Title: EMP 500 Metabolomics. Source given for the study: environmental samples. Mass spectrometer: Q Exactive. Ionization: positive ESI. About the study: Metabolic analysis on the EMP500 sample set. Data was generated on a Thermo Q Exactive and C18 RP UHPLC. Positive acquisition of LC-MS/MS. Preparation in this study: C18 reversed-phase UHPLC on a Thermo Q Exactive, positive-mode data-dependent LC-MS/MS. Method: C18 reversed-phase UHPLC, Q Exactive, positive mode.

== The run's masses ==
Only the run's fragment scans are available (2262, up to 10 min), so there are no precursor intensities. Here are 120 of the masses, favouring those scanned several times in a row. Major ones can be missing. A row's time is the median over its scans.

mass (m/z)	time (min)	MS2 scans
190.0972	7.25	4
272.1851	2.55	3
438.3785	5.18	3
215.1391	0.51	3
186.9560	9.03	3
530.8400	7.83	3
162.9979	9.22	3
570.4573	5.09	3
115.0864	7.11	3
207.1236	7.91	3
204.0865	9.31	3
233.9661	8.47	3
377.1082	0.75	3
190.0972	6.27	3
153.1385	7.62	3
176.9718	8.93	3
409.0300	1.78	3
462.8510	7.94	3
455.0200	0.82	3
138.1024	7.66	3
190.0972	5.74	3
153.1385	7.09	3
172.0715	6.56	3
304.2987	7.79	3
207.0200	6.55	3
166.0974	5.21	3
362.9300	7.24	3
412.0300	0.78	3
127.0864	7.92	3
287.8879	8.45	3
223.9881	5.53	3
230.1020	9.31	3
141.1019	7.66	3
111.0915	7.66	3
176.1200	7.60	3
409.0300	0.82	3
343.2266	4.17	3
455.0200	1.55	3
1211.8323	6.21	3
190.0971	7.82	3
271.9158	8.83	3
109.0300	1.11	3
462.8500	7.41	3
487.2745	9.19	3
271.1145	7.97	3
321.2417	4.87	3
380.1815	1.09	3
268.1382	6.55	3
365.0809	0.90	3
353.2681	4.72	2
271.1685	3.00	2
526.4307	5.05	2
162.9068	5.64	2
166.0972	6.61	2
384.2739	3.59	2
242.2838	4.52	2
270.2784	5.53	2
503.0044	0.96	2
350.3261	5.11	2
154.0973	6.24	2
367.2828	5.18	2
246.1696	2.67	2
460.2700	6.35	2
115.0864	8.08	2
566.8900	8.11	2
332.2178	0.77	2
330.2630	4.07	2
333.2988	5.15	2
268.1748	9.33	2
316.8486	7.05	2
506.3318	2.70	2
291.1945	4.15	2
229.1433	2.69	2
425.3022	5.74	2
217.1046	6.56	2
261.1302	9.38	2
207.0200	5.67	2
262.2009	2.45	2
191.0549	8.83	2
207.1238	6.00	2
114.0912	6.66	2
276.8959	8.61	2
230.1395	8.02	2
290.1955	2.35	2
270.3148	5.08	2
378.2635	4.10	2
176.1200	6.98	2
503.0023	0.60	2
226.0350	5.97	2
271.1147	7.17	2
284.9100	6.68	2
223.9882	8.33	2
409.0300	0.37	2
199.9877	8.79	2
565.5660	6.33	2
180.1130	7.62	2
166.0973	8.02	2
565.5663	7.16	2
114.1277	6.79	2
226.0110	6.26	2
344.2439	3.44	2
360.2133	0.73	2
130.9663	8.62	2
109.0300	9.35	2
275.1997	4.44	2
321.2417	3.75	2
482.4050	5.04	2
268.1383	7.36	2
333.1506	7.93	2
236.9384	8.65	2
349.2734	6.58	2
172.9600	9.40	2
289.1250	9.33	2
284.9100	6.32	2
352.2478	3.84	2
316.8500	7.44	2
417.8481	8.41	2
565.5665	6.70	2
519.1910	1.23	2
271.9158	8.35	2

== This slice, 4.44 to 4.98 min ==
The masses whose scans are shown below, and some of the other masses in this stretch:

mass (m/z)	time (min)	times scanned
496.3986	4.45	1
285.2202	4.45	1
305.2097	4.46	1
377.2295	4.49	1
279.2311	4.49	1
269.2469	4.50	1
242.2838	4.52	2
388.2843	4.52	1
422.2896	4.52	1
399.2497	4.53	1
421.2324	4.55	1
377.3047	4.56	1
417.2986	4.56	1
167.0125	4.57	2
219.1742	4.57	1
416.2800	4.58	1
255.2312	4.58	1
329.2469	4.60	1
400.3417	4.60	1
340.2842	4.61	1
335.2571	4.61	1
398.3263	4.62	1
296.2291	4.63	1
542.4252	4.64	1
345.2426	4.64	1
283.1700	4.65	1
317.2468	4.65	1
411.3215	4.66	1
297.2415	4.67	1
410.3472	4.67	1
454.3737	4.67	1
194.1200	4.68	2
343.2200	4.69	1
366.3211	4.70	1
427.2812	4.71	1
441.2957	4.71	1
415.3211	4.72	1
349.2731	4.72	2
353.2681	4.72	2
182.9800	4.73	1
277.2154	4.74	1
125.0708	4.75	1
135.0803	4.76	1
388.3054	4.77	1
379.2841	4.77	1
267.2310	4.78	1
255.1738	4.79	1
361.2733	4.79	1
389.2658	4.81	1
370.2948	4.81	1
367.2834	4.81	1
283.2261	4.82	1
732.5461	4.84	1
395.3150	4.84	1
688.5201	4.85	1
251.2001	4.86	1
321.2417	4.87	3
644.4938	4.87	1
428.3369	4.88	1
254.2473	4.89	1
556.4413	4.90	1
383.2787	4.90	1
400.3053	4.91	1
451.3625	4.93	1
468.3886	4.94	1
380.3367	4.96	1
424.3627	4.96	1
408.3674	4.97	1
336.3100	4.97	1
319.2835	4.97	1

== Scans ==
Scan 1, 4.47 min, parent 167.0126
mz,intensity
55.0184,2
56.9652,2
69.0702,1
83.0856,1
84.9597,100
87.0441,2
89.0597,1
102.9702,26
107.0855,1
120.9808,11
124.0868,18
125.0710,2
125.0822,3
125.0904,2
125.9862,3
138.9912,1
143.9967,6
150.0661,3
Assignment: Likely inorganic or metal-containing ion. (p = 0.80)

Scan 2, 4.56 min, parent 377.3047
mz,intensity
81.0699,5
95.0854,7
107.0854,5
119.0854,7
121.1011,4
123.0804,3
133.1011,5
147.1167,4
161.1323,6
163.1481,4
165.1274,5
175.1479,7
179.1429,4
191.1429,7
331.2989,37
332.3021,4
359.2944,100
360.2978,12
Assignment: Ion C24H41O3+, likely [M+H]+ of C24H40O3; structure open. (p = 0.71).
Possible structures for C24H40O3 [M+H]+ (probability):
CCCCCc1oc(C=CCCCCCCCCCCC(=O)O)c(C)c1C (in silico), p=12%
other, p=88%

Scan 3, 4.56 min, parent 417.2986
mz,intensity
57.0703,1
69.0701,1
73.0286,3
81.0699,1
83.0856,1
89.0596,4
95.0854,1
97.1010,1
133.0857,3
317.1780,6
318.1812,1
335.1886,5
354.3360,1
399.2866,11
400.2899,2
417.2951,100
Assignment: Best ion formula, uncertain: C24H42NaO4+. A better scan would help confirm this. (p = 0.51)

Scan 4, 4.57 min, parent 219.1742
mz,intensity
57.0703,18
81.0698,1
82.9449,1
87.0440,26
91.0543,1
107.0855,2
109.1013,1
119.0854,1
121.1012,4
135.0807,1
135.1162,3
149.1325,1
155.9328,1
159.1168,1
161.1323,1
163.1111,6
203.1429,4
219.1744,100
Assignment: Neutral losses: C4H8 to 163.1111. Ion formula C15H23O+; adduct and structure open. A better scan would help confirm this. (p = 0.91)

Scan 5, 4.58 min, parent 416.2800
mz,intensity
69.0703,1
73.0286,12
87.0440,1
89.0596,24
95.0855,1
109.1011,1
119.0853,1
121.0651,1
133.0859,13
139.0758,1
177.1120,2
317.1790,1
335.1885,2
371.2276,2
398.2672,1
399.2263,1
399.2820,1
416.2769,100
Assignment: Best ion formula, uncertain: C25H38NO4+. Possibly formed in the source. (p = 0.54)

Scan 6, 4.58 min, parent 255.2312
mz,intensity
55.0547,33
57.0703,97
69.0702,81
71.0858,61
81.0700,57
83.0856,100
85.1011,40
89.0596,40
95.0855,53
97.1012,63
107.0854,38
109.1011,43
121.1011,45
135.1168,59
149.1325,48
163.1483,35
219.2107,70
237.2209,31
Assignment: Ion formula C16H31O2+; adduct and structure open. (p = 1.00) Class: Fatty Acyls.

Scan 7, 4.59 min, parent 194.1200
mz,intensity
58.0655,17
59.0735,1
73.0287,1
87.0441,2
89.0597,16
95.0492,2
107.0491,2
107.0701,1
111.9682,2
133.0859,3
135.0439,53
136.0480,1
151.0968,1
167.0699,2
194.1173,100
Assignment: Ion C11H16NO2+, likely [M+H]+ of C11H15NO2; structure open. (p = 0.83).
Possible structures for C11H15NO2 [M+H]+ (probability):
Butyl 4-aminobenzoate, CCCCOC(=O)c1ccc(N)cc1, p=20%
pentyl pyridine-4-carboxylate, CCCCCOC(=O)c1ccncc1, p=4%
other, p=76%

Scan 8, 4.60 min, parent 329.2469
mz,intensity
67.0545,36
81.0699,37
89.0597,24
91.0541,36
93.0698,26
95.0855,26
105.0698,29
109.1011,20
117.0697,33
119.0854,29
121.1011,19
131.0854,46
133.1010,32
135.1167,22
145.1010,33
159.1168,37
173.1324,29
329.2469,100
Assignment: Ion formula C22H33O2+; adduct and structure open. (p = 1.00)

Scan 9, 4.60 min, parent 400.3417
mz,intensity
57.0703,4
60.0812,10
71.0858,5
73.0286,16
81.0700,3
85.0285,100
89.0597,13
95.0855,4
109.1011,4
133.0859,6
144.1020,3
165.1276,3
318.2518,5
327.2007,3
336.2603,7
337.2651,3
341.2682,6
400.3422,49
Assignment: acylcarnitine; CAR 16:0; C23H45NO4; [M+H]+.

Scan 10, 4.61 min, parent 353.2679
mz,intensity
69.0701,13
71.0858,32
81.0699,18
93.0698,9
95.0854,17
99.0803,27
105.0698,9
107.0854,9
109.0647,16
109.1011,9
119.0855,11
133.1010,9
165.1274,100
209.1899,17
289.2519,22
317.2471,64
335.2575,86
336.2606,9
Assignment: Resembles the [M+H]+ spectrum of FA 18:2;O (m/z 297.2424); the precursor differs by +C3H4O. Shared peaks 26, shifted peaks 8. That gives C21H36O4 ([M+H]+). The link is tentative.

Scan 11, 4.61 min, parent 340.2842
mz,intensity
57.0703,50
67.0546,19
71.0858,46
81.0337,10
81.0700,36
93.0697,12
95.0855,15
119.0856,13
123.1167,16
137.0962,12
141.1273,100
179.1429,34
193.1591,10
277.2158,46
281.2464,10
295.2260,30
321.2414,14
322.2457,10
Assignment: Neutral losses: C2H7N to 295.2260. Tentatively 9-(5-heptylfuran-2-yl)nonanoic acid, CCCCCCCc1ccc(CCCCCCCCC(=O)O)o1 or a related isomer (C20H34O3, [M+NH4]+). (p = 0.50).
Possible structures for C20H34O3 [M+NH4]+ (probability):
9-(5-heptylfuran-2-yl)nonanoic acid, CCCCCCCc1ccc(CCCCCCCCC(=O)O)o1, p=26%
9-(5-hexyl-3-methylfuran-2-yl)nonanoic acid, CCCCCCc1cc(C)c(CCCCCCCCC(=O)O)o1, p=5%
CCCCCc1oc(CCCCCCCCC(=O)O)c(C)c1C, p=4%
other, p=65%

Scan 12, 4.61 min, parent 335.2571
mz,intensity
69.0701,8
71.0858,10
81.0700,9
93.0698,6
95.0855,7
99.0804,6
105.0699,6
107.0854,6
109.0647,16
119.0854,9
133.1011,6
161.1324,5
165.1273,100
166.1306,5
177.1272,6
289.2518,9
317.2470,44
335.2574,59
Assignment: Ion formula C21H35O3+; adduct and structure open. (p = 0.99)

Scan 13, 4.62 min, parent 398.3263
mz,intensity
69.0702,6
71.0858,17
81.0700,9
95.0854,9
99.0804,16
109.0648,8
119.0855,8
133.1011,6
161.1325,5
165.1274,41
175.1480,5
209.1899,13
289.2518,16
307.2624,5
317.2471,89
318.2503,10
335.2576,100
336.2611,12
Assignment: Ion C23H44NO4+, likely [M+NH4]+ of C23H40O4; structure open. (p = 0.98)

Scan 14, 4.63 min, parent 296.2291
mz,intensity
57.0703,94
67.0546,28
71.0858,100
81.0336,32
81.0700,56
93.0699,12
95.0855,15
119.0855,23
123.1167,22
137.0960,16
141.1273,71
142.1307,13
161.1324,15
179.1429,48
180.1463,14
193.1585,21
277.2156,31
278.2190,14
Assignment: Ion formula C18H31O3+; adduct and structure open. What was isolated is the M+1 isotope of that ion. (p = 0.94)

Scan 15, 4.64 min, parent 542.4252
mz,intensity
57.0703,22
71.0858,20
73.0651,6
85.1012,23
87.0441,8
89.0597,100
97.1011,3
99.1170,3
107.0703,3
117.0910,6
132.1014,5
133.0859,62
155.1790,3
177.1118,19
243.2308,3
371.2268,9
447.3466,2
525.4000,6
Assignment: Ion formula C27H60NO9+; adduct and structure open. (p = 1.00) Class: Organooxygen compounds.

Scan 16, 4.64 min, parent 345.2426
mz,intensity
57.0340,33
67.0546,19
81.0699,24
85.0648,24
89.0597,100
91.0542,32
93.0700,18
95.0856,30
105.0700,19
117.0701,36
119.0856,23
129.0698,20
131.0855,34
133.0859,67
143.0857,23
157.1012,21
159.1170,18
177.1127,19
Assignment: Ion formula C22H33O3+; adduct and structure open. (p = 1.00)

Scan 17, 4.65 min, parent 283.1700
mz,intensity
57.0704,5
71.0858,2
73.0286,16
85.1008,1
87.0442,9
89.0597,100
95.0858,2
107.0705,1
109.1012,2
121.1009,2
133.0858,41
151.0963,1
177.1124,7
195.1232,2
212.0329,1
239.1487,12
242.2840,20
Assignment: Low-mass fragments fit 133.0858 C6H13O3+, 89.0597 C4H9O2+, 87.0442 C4H7O2+, 73.0286 C3H5O2+.

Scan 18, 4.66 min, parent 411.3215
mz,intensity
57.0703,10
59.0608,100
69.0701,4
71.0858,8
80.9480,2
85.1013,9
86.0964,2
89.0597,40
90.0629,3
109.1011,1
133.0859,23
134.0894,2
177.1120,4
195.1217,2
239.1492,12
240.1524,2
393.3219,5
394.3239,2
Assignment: Best ion formula, uncertain: C23H43N2O4+. Another ion of the same compound would help confirm this. (p = 0.69)

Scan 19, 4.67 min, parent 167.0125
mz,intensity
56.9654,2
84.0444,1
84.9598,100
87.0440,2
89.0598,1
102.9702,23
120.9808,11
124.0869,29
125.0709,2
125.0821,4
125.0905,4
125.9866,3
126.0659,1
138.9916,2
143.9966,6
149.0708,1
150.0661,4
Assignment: Probably not a sample metabolite as such: calcium adduct ion, CaC5H7N2O2+. (p = 0.89)

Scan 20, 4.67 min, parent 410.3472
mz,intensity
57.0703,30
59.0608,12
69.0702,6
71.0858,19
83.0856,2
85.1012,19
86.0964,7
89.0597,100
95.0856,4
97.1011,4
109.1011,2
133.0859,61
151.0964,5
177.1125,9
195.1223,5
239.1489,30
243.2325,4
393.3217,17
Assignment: Neutral losses: NH3 to 393.3217. Tentatively 2-[2-[2-[2-(2-undecoxyethoxy)ethoxy]ethoxy]ethoxy]ethanol, CCCCCCCCCCCOCCOCCOCCOCCOCCO or a related isomer (C21H44O6, [M+NH4]+). (p = 0.56) Class: Organooxygen compounds.

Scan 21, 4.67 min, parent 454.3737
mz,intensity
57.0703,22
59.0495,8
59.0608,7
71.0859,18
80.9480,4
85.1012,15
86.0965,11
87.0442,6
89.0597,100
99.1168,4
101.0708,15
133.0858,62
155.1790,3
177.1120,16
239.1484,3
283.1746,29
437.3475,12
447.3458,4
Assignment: Neutral losses: NH3 to 437.3475. Tentatively CCCCCCCCCCCOCCOCCOCCOCCOCCOCCO or a related isomer (C23H48O7, [M+NH4]+). (p = 0.66) Class: Organooxygen compounds.

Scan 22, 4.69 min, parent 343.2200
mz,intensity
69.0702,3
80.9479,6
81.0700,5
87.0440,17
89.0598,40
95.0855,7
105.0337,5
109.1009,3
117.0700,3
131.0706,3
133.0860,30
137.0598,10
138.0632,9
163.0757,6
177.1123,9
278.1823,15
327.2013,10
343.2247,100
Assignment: Low-mass fragments fit 133.0860 C6H13O3+, 95.0855 C7H11+, 89.0598 C4H9O2+, 87.0440 C4H7O2+, 81.0700 C6H9+.

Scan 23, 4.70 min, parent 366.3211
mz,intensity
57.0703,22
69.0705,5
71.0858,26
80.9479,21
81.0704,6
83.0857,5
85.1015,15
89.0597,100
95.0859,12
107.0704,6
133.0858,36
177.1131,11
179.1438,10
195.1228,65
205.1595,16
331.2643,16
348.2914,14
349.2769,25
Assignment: Ion C19H44NO5+, likely [M+NH4]+ of C19H40O5; structure open. (p = 0.90). Class: Organooxygen compounds.
Possible structures for C19H40O5 [M+NH4]+ (probability):
2-[2-[2-(2-undecoxyethoxy)ethoxy]ethoxy]ethanol, CCCCCCCCCCCOCCOCCOCCOCCO, p=50%
2-[2-[2-[2-(9-methyldecoxy)ethoxy]ethoxy]ethoxy]ethanol, CC(C)CCCCCCCCOCCOCCOCCOCCO, p=4%
other, p=46%

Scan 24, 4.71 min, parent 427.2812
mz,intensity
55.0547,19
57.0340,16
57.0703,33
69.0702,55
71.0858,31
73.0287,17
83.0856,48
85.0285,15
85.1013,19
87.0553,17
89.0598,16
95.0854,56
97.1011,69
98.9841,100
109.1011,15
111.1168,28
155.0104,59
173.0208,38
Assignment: Best ion formula, uncertain: C25H40NaO4+. Another ion of the same compound would help confirm this. (p = 0.86)

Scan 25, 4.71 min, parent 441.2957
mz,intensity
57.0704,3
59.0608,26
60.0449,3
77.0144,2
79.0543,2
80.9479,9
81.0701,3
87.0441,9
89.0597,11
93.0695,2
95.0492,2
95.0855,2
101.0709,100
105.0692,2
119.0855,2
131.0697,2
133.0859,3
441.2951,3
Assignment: Low-mass fragments fit 101.0709 C4H9N2O+, 89.0597 C4H9O2+, 87.0441 C4H7O2+, 59.0608 C2H7N2+. Tentative formulas, best first: C23H41N2O6+, score 0.29.

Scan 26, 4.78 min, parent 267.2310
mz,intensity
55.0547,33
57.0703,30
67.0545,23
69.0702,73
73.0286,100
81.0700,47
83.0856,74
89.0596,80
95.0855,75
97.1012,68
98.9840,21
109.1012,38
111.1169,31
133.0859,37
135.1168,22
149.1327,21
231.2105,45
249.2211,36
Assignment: Ion C17H31O2+, likely [M+H]+ of C17H30O2; structure open. (p = 0.74)

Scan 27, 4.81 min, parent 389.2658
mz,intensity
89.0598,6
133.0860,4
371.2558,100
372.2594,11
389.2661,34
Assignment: Ion C22H38NaO4+, likely [M+Na]+ of C22H38O4; structure open. (p = 0.91)

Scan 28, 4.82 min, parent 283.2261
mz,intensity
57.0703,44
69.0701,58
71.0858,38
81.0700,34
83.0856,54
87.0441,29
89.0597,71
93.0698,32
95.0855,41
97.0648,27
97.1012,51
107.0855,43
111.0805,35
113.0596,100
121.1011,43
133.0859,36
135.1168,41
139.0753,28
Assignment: Level 3: related to the [M+H-H2O]+ ion of 16-hydroxypalmitic acid, O=C(O)CCCCCCCCCCCCCCCO, with +CO (+27.9949 Da). (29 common, 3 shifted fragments) That gives C17H31O3+. The link is tentative.

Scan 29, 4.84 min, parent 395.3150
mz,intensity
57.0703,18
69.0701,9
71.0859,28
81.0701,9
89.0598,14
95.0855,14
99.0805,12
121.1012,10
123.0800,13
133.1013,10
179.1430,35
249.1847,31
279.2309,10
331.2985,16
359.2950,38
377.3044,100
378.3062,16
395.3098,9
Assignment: Ion formula C24H43O4+; adduct and structure open. (p = 0.99)

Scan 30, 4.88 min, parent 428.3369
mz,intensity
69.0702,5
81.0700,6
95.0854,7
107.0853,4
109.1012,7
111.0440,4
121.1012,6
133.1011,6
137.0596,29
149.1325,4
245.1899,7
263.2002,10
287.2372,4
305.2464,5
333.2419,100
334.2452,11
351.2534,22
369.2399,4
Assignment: Ion C24H46NO5+, likely [M+NH4]+ of C24H42O5; structure open. (p = 0.96)

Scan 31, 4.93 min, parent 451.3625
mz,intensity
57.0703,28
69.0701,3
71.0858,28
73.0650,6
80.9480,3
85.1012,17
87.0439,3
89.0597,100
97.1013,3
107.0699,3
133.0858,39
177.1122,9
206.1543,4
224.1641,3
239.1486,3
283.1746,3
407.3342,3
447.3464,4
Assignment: Ion formula C24H51O7+; adduct and structure open. (p = 1.00) Class: Organooxygen compounds.

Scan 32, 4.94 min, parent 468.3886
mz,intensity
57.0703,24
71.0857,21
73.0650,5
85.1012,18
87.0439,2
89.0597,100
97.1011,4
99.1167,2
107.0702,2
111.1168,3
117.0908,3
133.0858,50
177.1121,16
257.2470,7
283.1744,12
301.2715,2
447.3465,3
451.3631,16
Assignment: Neutral losses: NH3 to 451.3631. Tentatively Hexaethylene glycol monododecyl ether, CCCCCCCCCCCCOCCOCCOCCOCCOCCOCCO or a related isomer (C24H50O7, [M+NH4]+). (p = 0.57) Class: Organooxygen compounds.

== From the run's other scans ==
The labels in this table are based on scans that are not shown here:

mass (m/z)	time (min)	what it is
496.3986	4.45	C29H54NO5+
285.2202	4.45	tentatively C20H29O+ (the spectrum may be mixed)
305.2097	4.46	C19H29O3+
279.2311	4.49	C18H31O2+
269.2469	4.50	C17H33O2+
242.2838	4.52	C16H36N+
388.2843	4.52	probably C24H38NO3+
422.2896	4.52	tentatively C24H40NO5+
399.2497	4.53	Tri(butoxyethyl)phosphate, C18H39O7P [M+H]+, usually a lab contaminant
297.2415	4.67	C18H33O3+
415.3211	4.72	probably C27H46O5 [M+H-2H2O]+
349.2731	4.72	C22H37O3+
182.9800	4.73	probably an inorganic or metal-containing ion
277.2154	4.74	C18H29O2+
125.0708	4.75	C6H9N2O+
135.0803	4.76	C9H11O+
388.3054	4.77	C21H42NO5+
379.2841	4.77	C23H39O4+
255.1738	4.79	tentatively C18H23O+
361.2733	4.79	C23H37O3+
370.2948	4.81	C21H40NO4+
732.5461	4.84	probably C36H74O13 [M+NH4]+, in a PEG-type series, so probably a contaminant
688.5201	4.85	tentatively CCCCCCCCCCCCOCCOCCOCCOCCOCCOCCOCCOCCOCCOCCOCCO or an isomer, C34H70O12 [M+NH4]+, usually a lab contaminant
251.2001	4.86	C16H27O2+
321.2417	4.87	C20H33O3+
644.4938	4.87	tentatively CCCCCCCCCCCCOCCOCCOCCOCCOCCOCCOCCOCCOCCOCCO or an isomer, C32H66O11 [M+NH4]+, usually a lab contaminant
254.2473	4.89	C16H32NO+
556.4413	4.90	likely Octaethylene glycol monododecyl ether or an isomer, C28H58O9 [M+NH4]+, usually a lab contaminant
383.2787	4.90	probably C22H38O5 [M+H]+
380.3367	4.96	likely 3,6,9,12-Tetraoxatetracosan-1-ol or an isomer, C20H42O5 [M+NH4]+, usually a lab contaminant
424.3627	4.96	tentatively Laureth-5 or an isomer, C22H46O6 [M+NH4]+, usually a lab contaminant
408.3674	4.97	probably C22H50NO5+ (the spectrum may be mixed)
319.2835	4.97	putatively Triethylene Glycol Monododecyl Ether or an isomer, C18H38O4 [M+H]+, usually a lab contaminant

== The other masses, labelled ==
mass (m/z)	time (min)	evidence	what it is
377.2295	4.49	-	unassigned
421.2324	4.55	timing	probably [M+Na]+ of the molecule that gives 399.2497 (Tri(butoxyethyl)phosphate), usually a lab contaminant
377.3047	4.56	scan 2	probably C24H40O3 [M+H]+
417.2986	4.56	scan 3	tentatively C24H42NaO4+
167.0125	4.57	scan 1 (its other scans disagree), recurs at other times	probably an inorganic or metal-containing ion (perhaps background, or a peak's tail)
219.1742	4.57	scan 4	probably C15H23O+
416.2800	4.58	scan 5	tentatively C25H38NO4+
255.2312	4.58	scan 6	C16H31O2+
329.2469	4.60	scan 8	C22H33O2+
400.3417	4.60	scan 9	CAR 16:0, C23H45NO4 [M+H]+
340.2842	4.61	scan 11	tentatively 9-(5-heptylfuran-2-yl)nonanoic acid or an isomer, C20H34O3 [M+NH4]+
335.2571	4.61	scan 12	C21H35O3+
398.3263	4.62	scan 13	probably C23H40O4 [M+NH4]+
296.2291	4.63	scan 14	perhaps an isotope peak of C18H31O3+
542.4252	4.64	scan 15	C27H60NO9+
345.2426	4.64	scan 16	C22H33O3+
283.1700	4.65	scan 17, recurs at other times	unassigned (perhaps background, or a peak's tail)
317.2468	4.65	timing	probably [M+H-2H2O]+ of the molecule that gives 353.2681 (C21H36O4)
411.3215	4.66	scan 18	tentatively C23H43N2O4+
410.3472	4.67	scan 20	tentatively 2-[2-[2-[2-(2-undecoxyethoxy)ethoxy]ethoxy]ethoxy]ethanol or an isomer, C21H44O6 [M+NH4]+, usually a lab contaminant
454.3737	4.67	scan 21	tentatively CCCCCCCCCCCOCCOCCOCCOCCOCCOCCO or an isomer, C23H48O7 [M+NH4]+, usually a lab contaminant
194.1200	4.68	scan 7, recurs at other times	probably C11H15NO2 [M+H]+ (perhaps background, or a peak's tail)
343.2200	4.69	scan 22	unassigned
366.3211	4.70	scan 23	probably C19H40O5 [M+NH4]+
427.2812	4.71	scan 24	tentatively C25H40NaO4+
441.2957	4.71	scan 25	unassigned
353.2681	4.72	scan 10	probably C21H36O4 [M+H]+
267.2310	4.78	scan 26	probably C17H30O2 [M+H]+
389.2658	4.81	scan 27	probably C22H38O4 [M+Na]+
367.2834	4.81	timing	probably [M+H]+ of the molecule that gives 389.2658 (C22H38O4)
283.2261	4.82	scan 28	C17H31O3+
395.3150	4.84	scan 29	C24H43O4+
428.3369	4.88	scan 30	probably C24H42O5 [M+NH4]+
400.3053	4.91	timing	probably [M+NH4]+ of the molecule that gives 383.2787 (C22H38O5)
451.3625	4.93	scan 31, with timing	probably [M+H]+ of the molecule that gives 468.3886 (tentatively Hexaethylene glycol monododecyl ether or an isomer), usually a lab contaminant
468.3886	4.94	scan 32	tentatively Hexaethylene glycol monododecyl ether or an isomer, C24H50O7 [M+NH4]+, usually a lab contaminant
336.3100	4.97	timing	probably [M+NH4]+ of the molecule that gives 319.2835 (putatively Triethylene Glycol Monododecyl Ether or an isomer), usually a lab contaminant

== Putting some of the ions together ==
- At 4.53 min, 2 masses probably come from one molecule, Tri(butoxyethyl)phosphate (C18H39O7P), usually a lab contaminant: 399.2497 [M+H]+ and 421.2324 [M+Na]+.
- At 4.72 min, 2 masses probably come from one molecule, C21H36O4: 353.2681 [M+H]+ and 317.2468 [M+H-2H2O]+.
- At 4.81 min, 2 masses probably come from one molecule, C22H38O4: 389.2658 [M+Na]+ and 367.2834 [M+H]+.
- At 4.90 min, 2 masses probably come from one molecule, C22H38O5: 383.2787 [M+H]+ and 400.3053 [M+NH4]+.
- At 4.94 min, 2 masses probably come from one molecule, tentatively Hexaethylene glycol monododecyl ether or an isomer (C24H50O7), usually a lab contaminant: 468.3886 [M+NH4]+ and 451.3625 [M+H]+.
- At 4.97 min, 2 masses probably come from one molecule, putatively Triethylene Glycol Monododecyl Ether or an isomer (C18H38O4), usually a lab contaminant: 319.2835 [M+H]+ and 336.3100 [M+NH4]+.